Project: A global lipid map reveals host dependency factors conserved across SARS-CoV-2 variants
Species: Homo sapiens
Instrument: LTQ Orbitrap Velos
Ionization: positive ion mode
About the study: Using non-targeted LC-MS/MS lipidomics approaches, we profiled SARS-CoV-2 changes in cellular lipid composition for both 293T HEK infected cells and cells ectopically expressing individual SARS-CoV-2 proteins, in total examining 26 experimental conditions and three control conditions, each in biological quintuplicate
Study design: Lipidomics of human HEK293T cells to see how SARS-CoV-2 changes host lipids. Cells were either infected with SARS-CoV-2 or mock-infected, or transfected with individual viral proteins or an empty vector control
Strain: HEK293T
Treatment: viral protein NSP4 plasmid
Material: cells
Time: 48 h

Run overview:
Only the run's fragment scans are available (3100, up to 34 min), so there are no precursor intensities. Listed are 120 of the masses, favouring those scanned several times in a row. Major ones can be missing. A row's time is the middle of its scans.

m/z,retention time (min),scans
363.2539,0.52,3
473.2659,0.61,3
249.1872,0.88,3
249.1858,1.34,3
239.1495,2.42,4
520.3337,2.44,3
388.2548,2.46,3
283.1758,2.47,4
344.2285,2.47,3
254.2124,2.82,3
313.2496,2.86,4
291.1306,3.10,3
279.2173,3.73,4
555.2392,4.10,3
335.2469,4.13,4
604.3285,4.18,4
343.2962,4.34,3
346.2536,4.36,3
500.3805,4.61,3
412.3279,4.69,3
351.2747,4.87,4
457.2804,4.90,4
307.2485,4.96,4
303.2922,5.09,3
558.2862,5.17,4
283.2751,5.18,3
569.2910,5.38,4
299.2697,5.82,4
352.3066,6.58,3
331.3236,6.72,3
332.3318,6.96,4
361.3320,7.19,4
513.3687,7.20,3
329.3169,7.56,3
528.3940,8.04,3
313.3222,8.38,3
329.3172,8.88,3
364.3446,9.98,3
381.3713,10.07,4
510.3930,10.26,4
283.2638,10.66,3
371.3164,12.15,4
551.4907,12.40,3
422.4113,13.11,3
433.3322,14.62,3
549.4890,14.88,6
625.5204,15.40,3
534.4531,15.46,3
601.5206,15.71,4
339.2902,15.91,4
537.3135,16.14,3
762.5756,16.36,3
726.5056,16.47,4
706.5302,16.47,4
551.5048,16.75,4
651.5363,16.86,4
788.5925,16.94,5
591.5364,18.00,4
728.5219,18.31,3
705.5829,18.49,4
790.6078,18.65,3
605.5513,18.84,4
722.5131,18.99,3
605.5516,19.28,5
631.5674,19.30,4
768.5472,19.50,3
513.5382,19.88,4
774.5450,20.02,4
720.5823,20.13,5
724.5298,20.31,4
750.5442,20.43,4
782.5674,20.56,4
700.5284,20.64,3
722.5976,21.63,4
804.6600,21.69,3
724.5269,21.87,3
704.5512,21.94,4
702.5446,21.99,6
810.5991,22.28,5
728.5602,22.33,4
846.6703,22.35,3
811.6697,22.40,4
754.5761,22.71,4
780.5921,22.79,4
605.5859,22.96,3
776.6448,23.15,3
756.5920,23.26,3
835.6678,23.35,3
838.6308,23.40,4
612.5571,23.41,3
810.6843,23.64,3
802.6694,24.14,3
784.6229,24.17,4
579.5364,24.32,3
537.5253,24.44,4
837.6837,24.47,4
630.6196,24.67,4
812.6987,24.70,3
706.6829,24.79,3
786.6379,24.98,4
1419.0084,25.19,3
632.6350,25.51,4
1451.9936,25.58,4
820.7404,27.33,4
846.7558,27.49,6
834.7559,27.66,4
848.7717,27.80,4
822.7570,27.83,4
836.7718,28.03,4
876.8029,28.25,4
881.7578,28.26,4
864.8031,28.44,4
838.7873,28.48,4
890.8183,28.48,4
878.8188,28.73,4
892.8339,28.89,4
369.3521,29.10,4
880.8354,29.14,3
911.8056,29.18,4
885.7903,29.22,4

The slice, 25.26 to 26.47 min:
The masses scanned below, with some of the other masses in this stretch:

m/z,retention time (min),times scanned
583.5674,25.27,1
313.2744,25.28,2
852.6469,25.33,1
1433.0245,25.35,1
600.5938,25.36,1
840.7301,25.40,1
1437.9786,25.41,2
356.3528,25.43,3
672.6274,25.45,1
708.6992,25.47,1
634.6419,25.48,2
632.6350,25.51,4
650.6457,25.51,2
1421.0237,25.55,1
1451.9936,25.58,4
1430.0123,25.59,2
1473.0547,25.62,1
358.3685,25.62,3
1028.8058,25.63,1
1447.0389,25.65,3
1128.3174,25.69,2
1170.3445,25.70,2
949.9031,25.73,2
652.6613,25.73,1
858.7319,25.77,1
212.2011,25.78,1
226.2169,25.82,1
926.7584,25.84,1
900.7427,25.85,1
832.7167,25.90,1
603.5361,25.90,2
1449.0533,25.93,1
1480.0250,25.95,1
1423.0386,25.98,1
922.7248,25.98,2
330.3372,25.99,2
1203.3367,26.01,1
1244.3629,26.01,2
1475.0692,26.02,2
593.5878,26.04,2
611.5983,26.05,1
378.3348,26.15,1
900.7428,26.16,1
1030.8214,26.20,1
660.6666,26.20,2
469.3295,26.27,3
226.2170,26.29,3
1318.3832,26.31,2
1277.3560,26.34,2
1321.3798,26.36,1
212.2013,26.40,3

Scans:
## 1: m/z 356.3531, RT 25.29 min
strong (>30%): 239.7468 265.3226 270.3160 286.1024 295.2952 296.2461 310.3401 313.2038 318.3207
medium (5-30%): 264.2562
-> The ion is C22H46NO2+.

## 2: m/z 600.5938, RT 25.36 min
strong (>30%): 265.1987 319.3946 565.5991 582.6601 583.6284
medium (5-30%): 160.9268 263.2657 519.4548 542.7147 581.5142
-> Ion formula probably C37H78NO4+. A better scan would help confirm this. Some main peaks are unassigned, so the spectrum may be mixed.

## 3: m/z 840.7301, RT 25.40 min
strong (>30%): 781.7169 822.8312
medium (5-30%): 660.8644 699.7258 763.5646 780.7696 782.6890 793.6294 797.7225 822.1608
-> Ion formula probably C50H98NO8+. Estimated probability 0.86.
Annotated peaks:
- m/z 782.6890 C47H92NO7+ (C3H6O lost)
- m/z 797.7225 C49H97O7+ (HNCO lost)

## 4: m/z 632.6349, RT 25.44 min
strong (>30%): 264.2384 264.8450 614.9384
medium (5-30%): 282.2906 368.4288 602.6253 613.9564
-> The ion is C42H82NO2+. A better scan would help confirm this. Some main peaks are unassigned, so the spectrum may be mixed.

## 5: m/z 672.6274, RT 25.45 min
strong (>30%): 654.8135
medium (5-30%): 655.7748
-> The ion is C42H83NNaO3+. This ion alone may not settle the call.

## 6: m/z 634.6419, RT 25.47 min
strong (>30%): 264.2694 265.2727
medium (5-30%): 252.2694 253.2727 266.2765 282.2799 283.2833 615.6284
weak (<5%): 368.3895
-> Reads as inorganic or metal-containing ion. A better scan would help confirm this. Estimated probability 0.78.

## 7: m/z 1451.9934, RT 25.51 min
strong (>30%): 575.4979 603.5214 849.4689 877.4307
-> Ion formula probably C79H146NaO17P2+. This ion alone may not settle the call. Some main peaks are unassigned, so the spectrum may be mixed.

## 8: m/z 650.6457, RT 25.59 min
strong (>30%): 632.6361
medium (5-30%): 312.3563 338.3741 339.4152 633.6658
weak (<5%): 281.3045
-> Probably Cer 42:1;O2, C42H83NO3, as [M+H]+. Estimated probability 0.87.
Annotated peaks:
- m/z 632.6361 C42H82NO2+ (H2O lost)

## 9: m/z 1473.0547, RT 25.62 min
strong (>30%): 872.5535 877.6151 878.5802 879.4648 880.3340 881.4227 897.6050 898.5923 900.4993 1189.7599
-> Ion formula probably C81H152NO17P2+.

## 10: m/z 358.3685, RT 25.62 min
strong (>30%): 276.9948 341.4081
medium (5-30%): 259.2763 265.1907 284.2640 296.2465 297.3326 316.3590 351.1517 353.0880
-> Ion formula probably C22H48NO2+.

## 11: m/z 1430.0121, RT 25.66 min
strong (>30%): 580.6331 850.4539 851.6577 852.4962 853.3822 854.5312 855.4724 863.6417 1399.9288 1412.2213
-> Ion formula probably C79H147O17P2+. This ion alone may not settle the call. Some main peaks are unassigned, so the spectrum may be mixed.

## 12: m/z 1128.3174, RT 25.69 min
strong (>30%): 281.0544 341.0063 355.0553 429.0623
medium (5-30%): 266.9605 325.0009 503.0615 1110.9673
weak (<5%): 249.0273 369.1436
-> Reads as siloxane background ion. A better scan would help confirm this. Estimated probability 0.93.

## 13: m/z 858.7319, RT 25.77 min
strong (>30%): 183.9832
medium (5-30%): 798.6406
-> Ion formula probably C50H101NO7P+. A better scan would help confirm this. Some main peaks are unassigned, so the spectrum may be mixed.

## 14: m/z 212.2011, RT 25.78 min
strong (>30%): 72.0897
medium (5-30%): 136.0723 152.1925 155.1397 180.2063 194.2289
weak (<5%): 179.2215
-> Ion formula probably C13H26NO+. Some main peaks are unassigned, so the spectrum may be mixed.

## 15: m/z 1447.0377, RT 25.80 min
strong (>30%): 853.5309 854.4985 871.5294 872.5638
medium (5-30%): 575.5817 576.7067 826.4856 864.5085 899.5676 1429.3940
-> Ion formula probably C79H150NO17P2+. A better scan would help confirm this. Some main peaks are unassigned, so the spectrum may be mixed.

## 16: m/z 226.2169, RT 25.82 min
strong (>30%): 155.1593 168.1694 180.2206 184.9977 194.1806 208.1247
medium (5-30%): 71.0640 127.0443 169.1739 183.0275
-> Ion formula probably C14H28NO+. A better scan would help confirm this. Some main peaks are unassigned, so the spectrum may be mixed.

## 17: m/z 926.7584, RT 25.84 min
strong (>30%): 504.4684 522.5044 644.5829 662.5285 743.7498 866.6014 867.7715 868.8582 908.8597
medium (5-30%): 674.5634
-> Ion formula probably C54H105NO8P+. This ion alone may not settle the call.

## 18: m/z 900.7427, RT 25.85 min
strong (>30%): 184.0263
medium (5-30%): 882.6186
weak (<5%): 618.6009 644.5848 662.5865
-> Ion formula probably C52H103NO8P+. A better scan would help confirm this. Some main peaks are unassigned, so the spectrum may be mixed.

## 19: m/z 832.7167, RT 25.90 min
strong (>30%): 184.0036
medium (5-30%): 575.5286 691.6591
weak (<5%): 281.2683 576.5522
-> Ion formula probably C48H99NO7P+. A better scan would help confirm this.

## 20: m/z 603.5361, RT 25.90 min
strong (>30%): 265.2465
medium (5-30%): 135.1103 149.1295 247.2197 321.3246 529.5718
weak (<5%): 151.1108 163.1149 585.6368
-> Ion formula probably C39H71O4+. Some main peaks are unassigned, so the spectrum may be mixed.

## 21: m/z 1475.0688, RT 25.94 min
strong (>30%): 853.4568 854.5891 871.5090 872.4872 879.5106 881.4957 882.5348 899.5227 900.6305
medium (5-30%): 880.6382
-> Ion formula probably C81H154NO17P2+. A better scan would help confirm this. Some main peaks are unassigned, so the spectrum may be mixed.

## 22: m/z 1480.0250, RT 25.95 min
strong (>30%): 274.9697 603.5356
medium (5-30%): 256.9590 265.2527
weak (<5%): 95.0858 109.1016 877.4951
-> Likely formula C81H150O17P2 ([M+Na]+, ion C81H150NaO17P2+). Estimated probability 0.73.
Annotated peaks:
- m/z 95.0858 C7H11+
- m/z 109.1016 C8H13+
- m/z 256.9590 C3H8NaO8P2+
- m/z 265.2527 C18H33O+
- m/z 274.9697 C3H10NaO9P2+

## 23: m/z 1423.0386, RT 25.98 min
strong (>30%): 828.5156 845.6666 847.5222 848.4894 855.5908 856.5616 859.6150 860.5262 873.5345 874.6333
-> Ion formula probably C77H150NO17P2+. Some main peaks are unassigned, so the spectrum may be mixed.

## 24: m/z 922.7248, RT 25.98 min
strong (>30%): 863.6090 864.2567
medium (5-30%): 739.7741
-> Ion formula probably C52H102NNaO8P+. This ion alone may not settle the call. Some main peaks are unassigned, so the spectrum may be mixed.

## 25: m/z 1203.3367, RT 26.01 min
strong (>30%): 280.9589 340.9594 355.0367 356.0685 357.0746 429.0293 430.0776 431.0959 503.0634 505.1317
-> Reads as siloxane background ion. A better scan would help confirm this. Estimated probability 0.93.

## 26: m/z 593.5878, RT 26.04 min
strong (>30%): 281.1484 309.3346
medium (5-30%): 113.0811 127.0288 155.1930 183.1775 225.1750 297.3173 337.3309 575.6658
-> Ion formula probably C39H77O3+. This ion alone may not settle the call. Some main peaks are unassigned, so the spectrum may be mixed.

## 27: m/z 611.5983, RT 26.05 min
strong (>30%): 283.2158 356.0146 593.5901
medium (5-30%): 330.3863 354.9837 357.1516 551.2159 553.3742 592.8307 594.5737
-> Ion formula probably C39H79O4+.

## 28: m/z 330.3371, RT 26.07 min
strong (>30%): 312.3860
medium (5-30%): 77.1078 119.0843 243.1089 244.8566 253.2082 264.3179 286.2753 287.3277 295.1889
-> Ion formula probably C20H44NO2+. Some main peaks are unassigned, so the spectrum may be mixed.

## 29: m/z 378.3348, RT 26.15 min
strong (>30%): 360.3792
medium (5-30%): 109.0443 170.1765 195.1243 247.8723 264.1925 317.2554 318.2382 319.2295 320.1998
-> The ion is C22H45NNaO2+. This ion alone may not settle the call. Some main peaks are unassigned, so the spectrum may be mixed.

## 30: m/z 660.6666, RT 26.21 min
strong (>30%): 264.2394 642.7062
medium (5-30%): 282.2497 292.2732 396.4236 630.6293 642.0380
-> The ion is C44H86NO2+. A better scan would help confirm this. Some main peaks are unassigned, so the spectrum may be mixed.

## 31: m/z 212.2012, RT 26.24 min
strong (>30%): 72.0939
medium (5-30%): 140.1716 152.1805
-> The ion is C13H26NO+. Estimated probability 0.98.

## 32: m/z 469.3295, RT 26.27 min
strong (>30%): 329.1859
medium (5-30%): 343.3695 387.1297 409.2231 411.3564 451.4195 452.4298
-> Ion formula probably C28H46NaO4+. A better scan would help confirm this. Some main peaks are unassigned, so the spectrum may be mixed.

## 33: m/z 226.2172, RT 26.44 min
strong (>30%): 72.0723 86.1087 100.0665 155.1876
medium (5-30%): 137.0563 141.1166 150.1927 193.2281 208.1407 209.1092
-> Ion formula probably C14H28NO+. A better scan would help confirm this. Some main peaks are unassigned, so the spectrum may be mixed.

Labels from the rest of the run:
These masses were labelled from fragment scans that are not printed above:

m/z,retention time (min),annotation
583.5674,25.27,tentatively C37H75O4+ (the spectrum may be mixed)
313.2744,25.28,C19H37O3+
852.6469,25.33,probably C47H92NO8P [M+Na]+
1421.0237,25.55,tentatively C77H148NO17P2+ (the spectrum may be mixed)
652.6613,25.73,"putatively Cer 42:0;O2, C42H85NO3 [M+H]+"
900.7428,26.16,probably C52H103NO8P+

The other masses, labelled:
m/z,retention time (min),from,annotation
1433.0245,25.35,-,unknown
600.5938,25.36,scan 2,tentatively C37H78NO4+ (the spectrum may be mixed)
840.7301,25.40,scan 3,tentatively C50H98NO8+
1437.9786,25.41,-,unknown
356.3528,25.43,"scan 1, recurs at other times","probably C22H46NO2+ (perhaps background, or a peak's tail)"
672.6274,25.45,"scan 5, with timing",probably [M+Na]+ of the molecule that gives 650.6457 (likely Cer 42:1;O2)
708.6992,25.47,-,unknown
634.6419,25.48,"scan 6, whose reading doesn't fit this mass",unknown
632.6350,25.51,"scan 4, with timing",probably [M+H-H2O]+ of the molecule that gives 650.6457 (likely Cer 42:1;O2)
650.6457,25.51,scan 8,"likely Cer 42:1;O2, C42H83NO3 [M+H]+"
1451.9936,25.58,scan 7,tentatively C79H146NaO17P2+ (the spectrum may be mixed)
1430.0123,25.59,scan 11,tentatively C79H147O17P2+ (the spectrum may be mixed)
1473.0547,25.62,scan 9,tentatively C81H152NO17P2+
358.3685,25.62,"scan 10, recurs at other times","tentatively C22H48NO2+ (perhaps background, or a peak's tail)"
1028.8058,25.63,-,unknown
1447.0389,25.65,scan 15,tentatively C79H150NO17P2+ (the spectrum may be mixed)
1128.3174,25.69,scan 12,probably a siloxane background ion
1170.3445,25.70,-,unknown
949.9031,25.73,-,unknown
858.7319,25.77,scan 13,tentatively C50H101NO7P+ (the spectrum may be mixed)
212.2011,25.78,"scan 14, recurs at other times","tentatively C13H26NO+ (the spectrum may be mixed) (perhaps background, or a peak's tail)"
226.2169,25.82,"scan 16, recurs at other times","tentatively C14H28NO+ (the spectrum may be mixed) (perhaps background, or a peak's tail)"
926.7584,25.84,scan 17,tentatively C54H105NO8P+
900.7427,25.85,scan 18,tentatively C52H103NO8P+ (the spectrum may be mixed)
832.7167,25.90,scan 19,tentatively C48H99NO7P+
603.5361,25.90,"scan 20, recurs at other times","tentatively C39H71O4+ (the spectrum may be mixed) (perhaps background, or a peak's tail)"
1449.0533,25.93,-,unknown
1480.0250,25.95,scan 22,probably C81H150O17P2 [M+Na]+
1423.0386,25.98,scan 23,tentatively C77H150NO17P2+ (the spectrum may be mixed)
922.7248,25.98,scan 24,tentatively C52H102NNaO8P+ (the spectrum may be mixed)
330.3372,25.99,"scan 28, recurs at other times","tentatively C20H44NO2+ (the spectrum may be mixed) (perhaps background, or a peak's tail)"
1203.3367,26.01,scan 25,probably a siloxane background ion
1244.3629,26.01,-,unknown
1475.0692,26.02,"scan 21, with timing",probably [M+NH4]+ of the molecule that gives 1480.0250 (C81H150O17P2)
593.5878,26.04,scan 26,tentatively C39H77O3+ (the spectrum may be mixed)
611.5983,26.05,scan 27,tentatively C39H79O4+
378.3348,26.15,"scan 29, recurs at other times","probably C22H45NNaO2+ (the spectrum may be mixed) (perhaps background, or a peak's tail)"
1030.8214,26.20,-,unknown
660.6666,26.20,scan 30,probably C44H86NO2+ (the spectrum may be mixed)
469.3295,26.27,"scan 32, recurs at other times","tentatively C28H46NaO4+ (the spectrum may be mixed) (perhaps background, or a peak's tail)"
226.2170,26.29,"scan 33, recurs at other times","tentatively C14H28NO+ (the spectrum may be mixed) (perhaps background, or a peak's tail)"
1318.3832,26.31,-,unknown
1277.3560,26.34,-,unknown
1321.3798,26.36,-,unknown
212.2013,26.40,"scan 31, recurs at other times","C13H26NO+ (perhaps background, or a peak's tail)"

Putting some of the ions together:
- At 25.51 min, 3 masses probably come from one molecule, likely Cer 42:1;O2 (C42H83NO3): 650.6457 [M+H]+, 672.6274 [M+Na]+ and 632.6350 [M+H-H2O]+.
- At 25.95 min, 2 masses probably come from one molecule, C81H150O17P2: 1480.0250 [M+Na]+ and 1475.0692 [M+NH4]+.